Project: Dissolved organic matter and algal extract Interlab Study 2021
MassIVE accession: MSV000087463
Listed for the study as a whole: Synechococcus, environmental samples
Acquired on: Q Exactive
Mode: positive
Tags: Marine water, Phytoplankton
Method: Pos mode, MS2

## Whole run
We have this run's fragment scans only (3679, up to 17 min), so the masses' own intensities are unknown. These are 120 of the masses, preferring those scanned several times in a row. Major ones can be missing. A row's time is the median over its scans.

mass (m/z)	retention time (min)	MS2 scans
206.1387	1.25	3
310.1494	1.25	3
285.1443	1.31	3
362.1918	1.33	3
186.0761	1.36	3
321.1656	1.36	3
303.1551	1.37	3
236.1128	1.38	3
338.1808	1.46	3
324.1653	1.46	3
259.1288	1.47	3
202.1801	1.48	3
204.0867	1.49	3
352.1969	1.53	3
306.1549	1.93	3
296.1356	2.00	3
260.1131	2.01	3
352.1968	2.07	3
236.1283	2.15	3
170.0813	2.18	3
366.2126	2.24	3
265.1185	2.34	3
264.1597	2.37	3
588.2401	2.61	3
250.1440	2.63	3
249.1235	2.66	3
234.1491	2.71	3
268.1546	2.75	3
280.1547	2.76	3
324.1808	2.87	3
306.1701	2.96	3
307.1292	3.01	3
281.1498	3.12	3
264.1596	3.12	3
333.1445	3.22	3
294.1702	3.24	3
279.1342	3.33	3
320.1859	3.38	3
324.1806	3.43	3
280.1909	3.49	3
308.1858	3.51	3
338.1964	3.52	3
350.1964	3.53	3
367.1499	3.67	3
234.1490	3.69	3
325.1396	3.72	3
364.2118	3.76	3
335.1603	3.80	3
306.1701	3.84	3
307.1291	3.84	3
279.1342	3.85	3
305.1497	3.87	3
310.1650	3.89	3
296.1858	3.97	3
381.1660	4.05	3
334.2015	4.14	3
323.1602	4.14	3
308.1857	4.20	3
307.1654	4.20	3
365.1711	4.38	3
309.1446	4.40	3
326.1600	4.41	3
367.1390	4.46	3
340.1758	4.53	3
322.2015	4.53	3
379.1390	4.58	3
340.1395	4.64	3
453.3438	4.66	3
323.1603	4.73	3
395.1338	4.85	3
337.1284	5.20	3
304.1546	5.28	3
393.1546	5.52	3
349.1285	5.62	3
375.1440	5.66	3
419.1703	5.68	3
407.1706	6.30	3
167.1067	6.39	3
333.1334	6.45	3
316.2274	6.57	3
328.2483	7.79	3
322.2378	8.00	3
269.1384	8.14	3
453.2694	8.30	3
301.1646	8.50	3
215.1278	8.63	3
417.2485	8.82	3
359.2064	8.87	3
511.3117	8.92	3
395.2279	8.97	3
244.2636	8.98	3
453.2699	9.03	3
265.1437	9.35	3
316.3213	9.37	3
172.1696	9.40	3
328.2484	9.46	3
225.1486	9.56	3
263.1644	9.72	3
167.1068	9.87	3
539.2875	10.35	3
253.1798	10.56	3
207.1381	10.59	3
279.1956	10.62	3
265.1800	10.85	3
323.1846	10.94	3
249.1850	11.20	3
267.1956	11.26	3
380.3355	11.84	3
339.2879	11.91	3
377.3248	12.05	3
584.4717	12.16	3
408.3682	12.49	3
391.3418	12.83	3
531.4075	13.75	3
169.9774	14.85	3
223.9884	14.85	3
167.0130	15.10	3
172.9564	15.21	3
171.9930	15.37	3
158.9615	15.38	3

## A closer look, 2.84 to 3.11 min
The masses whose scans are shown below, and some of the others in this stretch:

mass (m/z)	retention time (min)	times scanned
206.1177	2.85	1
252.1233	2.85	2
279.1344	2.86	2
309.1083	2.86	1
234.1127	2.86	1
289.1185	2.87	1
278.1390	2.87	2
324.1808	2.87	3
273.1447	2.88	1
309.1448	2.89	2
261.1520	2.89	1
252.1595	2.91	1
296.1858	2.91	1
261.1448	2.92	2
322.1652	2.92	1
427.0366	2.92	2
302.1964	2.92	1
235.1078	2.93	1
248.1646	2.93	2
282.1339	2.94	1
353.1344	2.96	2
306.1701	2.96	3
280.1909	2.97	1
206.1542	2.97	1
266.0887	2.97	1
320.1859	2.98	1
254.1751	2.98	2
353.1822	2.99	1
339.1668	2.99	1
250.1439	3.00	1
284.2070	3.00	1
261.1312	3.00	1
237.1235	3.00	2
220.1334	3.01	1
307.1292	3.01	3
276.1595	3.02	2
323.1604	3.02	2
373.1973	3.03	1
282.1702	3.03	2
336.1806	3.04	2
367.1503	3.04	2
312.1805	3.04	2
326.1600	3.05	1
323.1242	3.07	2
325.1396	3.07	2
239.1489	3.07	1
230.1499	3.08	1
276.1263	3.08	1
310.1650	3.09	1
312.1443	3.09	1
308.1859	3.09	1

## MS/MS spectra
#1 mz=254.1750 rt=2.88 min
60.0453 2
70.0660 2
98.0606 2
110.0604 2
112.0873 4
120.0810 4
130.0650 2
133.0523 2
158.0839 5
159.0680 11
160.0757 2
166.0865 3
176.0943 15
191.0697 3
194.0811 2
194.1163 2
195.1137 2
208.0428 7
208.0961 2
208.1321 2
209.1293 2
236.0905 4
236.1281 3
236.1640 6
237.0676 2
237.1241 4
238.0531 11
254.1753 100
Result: The ion is C14H24NO3+. A better scan would help confirm this.

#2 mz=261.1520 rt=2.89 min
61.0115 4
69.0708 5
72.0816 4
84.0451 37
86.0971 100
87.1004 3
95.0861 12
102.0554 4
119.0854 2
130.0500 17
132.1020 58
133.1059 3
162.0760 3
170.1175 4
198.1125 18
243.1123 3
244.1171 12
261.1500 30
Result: Fragments with one fitting formula: 95.0861 C7H11+.

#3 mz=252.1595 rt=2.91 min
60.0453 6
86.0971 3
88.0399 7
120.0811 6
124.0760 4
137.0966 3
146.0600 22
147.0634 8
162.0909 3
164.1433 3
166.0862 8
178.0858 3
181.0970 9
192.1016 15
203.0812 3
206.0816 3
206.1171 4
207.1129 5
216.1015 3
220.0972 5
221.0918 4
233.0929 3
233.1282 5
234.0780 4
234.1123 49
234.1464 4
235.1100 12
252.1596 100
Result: The ion is C14H22NO3+. This ion alone may not settle the call.

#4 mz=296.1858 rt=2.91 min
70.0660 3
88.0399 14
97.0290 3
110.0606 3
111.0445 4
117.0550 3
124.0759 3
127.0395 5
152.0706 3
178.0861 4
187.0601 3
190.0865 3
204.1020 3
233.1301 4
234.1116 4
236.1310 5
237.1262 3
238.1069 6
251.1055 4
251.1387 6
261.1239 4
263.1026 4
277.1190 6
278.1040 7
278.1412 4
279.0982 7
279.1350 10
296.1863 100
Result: The ion is C16H26NO4+. A better scan would help confirm this.

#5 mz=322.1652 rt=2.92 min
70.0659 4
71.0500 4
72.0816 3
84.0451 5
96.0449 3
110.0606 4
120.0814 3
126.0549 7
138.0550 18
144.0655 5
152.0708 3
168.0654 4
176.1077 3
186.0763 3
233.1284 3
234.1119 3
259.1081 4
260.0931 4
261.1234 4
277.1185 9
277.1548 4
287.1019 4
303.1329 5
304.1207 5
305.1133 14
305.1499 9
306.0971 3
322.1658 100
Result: Tentative composition C17H24NO5+. This spectrum alone may not be enough to confirm it.
Fragment ions: 70.0659 = C4H8N+; 71.0500 = C4H7O+; 72.0816 = C4H10N+; 84.0451 = C4H6NO+; 96.0449 = C5H6NO+; 110.0606 = C6H8NO+; 120.0814 = C8H10N+; 126.0549 = C6H8NO2+; 138.0550 = C7H8NO2+; 144.0655 = C6H10NO3+; 152.0708 = C8H10NO2+; 168.0654 = C8H10NO3+; 176.1077 = C11H14NO+; 186.0763 = C8H12NO4+; 260.0931 = C14H14NO4+; 322.1658 = precursor

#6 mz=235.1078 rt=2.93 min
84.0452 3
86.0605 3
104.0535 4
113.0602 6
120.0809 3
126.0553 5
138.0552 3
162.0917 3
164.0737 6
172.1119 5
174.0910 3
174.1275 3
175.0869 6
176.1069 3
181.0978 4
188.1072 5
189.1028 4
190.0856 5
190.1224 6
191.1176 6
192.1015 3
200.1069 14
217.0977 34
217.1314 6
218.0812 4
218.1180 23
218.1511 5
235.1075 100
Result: The ion is C12H15N2O3+.

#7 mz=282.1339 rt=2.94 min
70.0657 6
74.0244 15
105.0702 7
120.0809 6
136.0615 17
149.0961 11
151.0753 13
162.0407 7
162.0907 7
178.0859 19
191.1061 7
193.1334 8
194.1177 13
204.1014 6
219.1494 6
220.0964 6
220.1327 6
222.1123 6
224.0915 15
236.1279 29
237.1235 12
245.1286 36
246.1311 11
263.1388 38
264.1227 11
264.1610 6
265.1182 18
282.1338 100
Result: Likely formula C14H19NO5 ([M+H]+, ion C14H20NO5+).

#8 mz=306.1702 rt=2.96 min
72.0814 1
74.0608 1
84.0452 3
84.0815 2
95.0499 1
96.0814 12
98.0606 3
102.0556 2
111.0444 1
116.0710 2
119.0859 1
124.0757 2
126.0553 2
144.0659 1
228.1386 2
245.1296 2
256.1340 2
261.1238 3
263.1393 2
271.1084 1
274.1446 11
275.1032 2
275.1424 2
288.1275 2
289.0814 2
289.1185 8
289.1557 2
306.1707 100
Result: Tentative composition C17H24NO4+. A better scan would help confirm this.
Fragment ions: 72.0814 = C4H10N+; 74.0608 = C3H8NO+; 84.0452 = C4H6NO+; 84.0815 = C5H10N+; 95.0499 = C6H7O+; 96.0814 = C6H10N+; 98.0606 = C5H8NO+; 102.0556 = C4H8NO2+; 111.0444 = C6H7O2+; 116.0710 = C5H10NO2+; 119.0859 = C9H11+; 124.0757 = C7H10NO+; 126.0553 = C6H8NO2+; 144.0659 = C6H10NO3+; 228.1386 = C15H18NO+; 256.1340 = C16H18NO2+; 274.1446 = C16H20NO3+; 306.1707 = precursor

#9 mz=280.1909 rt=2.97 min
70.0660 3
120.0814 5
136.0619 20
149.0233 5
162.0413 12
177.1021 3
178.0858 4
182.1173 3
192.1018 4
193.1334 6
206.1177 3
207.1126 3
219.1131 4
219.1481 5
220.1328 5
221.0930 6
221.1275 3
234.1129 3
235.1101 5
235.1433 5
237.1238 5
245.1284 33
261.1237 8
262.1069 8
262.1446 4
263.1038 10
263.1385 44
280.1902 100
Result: Tentative composition C16H26NO3+.

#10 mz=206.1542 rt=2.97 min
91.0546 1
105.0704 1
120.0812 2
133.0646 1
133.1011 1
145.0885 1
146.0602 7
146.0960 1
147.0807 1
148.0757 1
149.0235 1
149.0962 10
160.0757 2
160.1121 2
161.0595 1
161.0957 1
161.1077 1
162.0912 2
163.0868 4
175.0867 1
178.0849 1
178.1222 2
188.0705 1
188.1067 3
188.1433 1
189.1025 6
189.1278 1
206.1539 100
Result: Likely formula C13H19NO ([M+H]+, ion C13H20NO+).

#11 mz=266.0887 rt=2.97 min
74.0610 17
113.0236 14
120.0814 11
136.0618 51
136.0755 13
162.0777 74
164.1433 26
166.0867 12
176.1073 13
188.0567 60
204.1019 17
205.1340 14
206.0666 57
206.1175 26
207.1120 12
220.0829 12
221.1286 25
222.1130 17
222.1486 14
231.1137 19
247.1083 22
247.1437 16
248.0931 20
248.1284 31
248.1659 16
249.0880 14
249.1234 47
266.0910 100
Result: Losses from the precursor: CH2O2 to 220.0829. Fragments with one fitting formula: 162.0777 C7H8N5+, 120.0814 C8H10N+, 113.0236 C5H5O3+.

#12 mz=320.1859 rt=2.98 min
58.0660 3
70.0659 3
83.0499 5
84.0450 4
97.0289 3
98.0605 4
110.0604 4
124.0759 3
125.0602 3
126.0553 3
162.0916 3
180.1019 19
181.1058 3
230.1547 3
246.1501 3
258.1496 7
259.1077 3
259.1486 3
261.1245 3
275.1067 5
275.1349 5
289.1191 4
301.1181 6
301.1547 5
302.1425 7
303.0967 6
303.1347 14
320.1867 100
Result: Likely formula C18H25NO4 ([M+H]+, ion C18H26NO4+). A better scan would help confirm this.
Fragment ions: 58.0660 = C3H8N+; 70.0659 = C4H8N+; 83.0499 = C5H7O+; 84.0450 = C4H6NO+; 97.0289 = C5H5O2+; 98.0605 = C5H8NO+; 110.0604 = C6H8NO+; 124.0759 = C7H10NO+; 125.0602 = C7H9O2+; 126.0553 = C6H8NO2+; 162.0916 = C10H12NO+; 180.1019 = C10H14NO2+; 230.1547 = C15H20NO+; 246.1501 = C15H20NO2+; 258.1496 = C16H20NO2+; 320.1867 = precursor

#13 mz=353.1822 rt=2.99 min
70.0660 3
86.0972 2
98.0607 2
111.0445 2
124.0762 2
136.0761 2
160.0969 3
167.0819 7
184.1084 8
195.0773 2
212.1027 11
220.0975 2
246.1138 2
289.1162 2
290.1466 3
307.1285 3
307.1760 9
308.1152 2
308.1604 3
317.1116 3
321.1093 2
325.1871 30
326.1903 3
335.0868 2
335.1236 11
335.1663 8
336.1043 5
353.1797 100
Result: Losses from the precursor: CO to 325.1871. Fragments with one fitting formula: 167.0819 C8H11N2O2+, 136.0761 C8H10NO+, 124.0762 C7H10NO+, 111.0445 C6H7O2+, 98.0607 C5H8NO+, 86.0972 C5H12N+, 70.0660 C4H8N+.

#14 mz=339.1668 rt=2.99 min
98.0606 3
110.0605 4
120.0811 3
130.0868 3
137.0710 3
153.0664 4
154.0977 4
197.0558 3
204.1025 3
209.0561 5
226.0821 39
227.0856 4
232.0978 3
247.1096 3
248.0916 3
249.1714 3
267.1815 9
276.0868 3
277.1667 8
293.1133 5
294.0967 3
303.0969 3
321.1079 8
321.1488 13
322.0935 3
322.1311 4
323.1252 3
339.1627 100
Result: Fragments with one fitting formula: 154.0977 C7H12N3O+, 153.0664 C7H9N2O2+, 130.0868 C6H12NO2+, 120.0811 C8H10N+, 110.0605 C6H8NO+, 98.0606 C5H8NO+.

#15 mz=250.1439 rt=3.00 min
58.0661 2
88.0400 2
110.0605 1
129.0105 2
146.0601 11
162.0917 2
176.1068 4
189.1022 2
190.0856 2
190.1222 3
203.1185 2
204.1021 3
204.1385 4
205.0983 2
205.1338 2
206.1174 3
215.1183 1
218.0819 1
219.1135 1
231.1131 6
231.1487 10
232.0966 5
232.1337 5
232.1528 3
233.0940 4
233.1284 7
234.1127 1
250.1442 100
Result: The ion is C14H20NO3+.

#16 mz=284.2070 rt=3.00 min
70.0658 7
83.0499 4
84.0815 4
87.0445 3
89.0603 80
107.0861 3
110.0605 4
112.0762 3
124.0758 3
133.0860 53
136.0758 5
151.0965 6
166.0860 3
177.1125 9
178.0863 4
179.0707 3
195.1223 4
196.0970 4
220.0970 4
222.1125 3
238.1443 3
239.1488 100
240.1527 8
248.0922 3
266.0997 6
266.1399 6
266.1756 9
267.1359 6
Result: [M+NH4]+ of C12H26O6; best candidate, uncertain: 3,6,9,12,15-Pentaoxaheptadecan-1-ol, CCOCCOCCOCCOCCOCCO.
Fragment ions: 89.0603 = C4H9O2+; 151.0965 = C6H15O4+; 239.1488 = C10H23O6+
Chance of each structure for C12H26O6 [M+NH4]+: 3,6,9,12,15-Pentaoxaheptadecan-1-ol, CCOCCOCCOCCOCCOCCO 0.52; something else 0.48

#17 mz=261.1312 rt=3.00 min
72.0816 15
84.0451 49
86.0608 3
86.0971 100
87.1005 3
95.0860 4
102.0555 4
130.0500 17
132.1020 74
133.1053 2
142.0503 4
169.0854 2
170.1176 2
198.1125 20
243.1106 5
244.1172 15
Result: Fragments with one fitting formula: 86.0971 C5H12N+, 84.0451 C4H6NO+, 72.0816 C4H10N+.

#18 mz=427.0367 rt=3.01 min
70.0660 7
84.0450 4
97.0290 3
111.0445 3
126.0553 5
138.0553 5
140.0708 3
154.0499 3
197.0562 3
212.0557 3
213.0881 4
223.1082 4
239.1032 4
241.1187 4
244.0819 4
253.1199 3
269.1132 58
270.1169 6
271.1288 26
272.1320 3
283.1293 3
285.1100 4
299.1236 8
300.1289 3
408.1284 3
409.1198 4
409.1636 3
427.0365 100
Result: Fragments with one fitting formula: 138.0553 C7H8NO2+, 126.0553 C6H8NO2+, 111.0445 C6H7O2+, 84.0450 C4H6NO+, 70.0660 C4H8N+.

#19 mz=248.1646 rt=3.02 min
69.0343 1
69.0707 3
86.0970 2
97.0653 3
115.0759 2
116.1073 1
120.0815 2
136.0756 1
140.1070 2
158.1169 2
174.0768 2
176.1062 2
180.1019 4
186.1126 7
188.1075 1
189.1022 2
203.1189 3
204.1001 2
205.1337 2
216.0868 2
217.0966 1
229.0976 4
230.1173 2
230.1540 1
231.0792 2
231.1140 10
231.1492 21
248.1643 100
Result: Tentative composition C15H22NO2+.

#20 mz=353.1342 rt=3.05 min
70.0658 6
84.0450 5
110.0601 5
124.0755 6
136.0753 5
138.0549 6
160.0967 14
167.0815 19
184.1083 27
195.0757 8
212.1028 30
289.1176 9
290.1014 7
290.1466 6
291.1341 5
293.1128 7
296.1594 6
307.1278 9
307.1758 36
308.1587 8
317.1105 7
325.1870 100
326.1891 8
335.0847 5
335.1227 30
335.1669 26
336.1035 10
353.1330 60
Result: Tentative composition C16H21N2O7+. A better scan would help confirm this.

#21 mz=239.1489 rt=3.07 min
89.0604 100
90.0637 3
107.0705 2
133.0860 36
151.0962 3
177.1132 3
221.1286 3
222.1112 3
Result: Likely pentaethylene glycol, OCCOCCOCCOCCOCCO (C10H22O6, [M+H]+). Class: Organooxygen compounds.
Fragment ions: 89.0604 = C4H9O2+ (*CCOCCO)
Chance of each structure for C10H22O6 [M+H]+: pentaethylene glycol, OCCOCCOCCOCCOCCO 0.83; something else 0.17

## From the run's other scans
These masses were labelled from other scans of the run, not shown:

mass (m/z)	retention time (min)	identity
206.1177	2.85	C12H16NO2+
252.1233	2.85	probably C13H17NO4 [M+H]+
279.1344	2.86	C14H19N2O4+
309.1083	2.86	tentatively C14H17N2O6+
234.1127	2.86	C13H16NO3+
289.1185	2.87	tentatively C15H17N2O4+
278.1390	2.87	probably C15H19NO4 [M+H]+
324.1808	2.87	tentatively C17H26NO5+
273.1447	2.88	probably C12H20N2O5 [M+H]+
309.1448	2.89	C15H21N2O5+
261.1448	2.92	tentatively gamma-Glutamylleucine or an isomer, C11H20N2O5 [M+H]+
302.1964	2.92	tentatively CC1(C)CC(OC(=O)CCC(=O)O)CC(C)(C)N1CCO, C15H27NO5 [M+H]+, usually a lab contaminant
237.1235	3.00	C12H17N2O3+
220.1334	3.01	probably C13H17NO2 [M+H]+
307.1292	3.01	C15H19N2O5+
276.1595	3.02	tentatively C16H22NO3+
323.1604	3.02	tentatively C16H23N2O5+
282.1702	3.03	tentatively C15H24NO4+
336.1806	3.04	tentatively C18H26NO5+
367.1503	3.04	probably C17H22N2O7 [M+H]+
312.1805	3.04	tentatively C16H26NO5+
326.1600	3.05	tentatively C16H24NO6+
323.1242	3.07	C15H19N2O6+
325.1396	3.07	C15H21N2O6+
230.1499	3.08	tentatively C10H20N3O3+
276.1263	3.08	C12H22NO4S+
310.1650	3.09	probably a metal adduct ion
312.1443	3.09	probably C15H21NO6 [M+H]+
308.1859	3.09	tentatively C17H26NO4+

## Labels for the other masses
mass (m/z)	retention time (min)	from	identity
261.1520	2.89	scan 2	no label
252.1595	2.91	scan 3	probably C14H22NO3+
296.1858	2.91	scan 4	probably C16H26NO4+
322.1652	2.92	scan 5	tentatively C17H24NO5+
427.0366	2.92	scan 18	no label
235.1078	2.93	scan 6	probably C12H15N2O3+
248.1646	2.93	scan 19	tentatively C15H22NO2+
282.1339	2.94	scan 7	probably C14H19NO5 [M+H]+
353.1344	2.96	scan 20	tentatively C16H21N2O7+
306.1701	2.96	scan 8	tentatively C17H24NO4+
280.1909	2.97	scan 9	tentatively C16H26NO3+
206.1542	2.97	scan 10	probably C13H19NO [M+H]+
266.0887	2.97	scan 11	no label
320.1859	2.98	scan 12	probably C18H25NO4 [M+H]+
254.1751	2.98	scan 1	probably C14H24NO3+
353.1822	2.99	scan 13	no label
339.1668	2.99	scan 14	no label
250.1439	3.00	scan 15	probably C14H20NO3+
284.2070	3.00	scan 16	tentatively 3,6,9,12,15-Pentaoxaheptadecan-1-ol, C12H26O6 [M+NH4]+, usually a lab contaminant
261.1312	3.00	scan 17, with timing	probably [M+Na]+ of the molecule that gives 239.1489 (likely pentaethylene glycol), usually a lab contaminant
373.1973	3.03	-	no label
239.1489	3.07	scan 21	likely pentaethylene glycol, C10H22O6 [M+H]+, usually a lab contaminant

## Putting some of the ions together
- At 3.07 min, 2 masses probably come from one molecule, likely pentaethylene glycol (C10H22O6), usually a lab contaminant: 239.1489 [M+H]+ and 261.1312 [M+Na]+.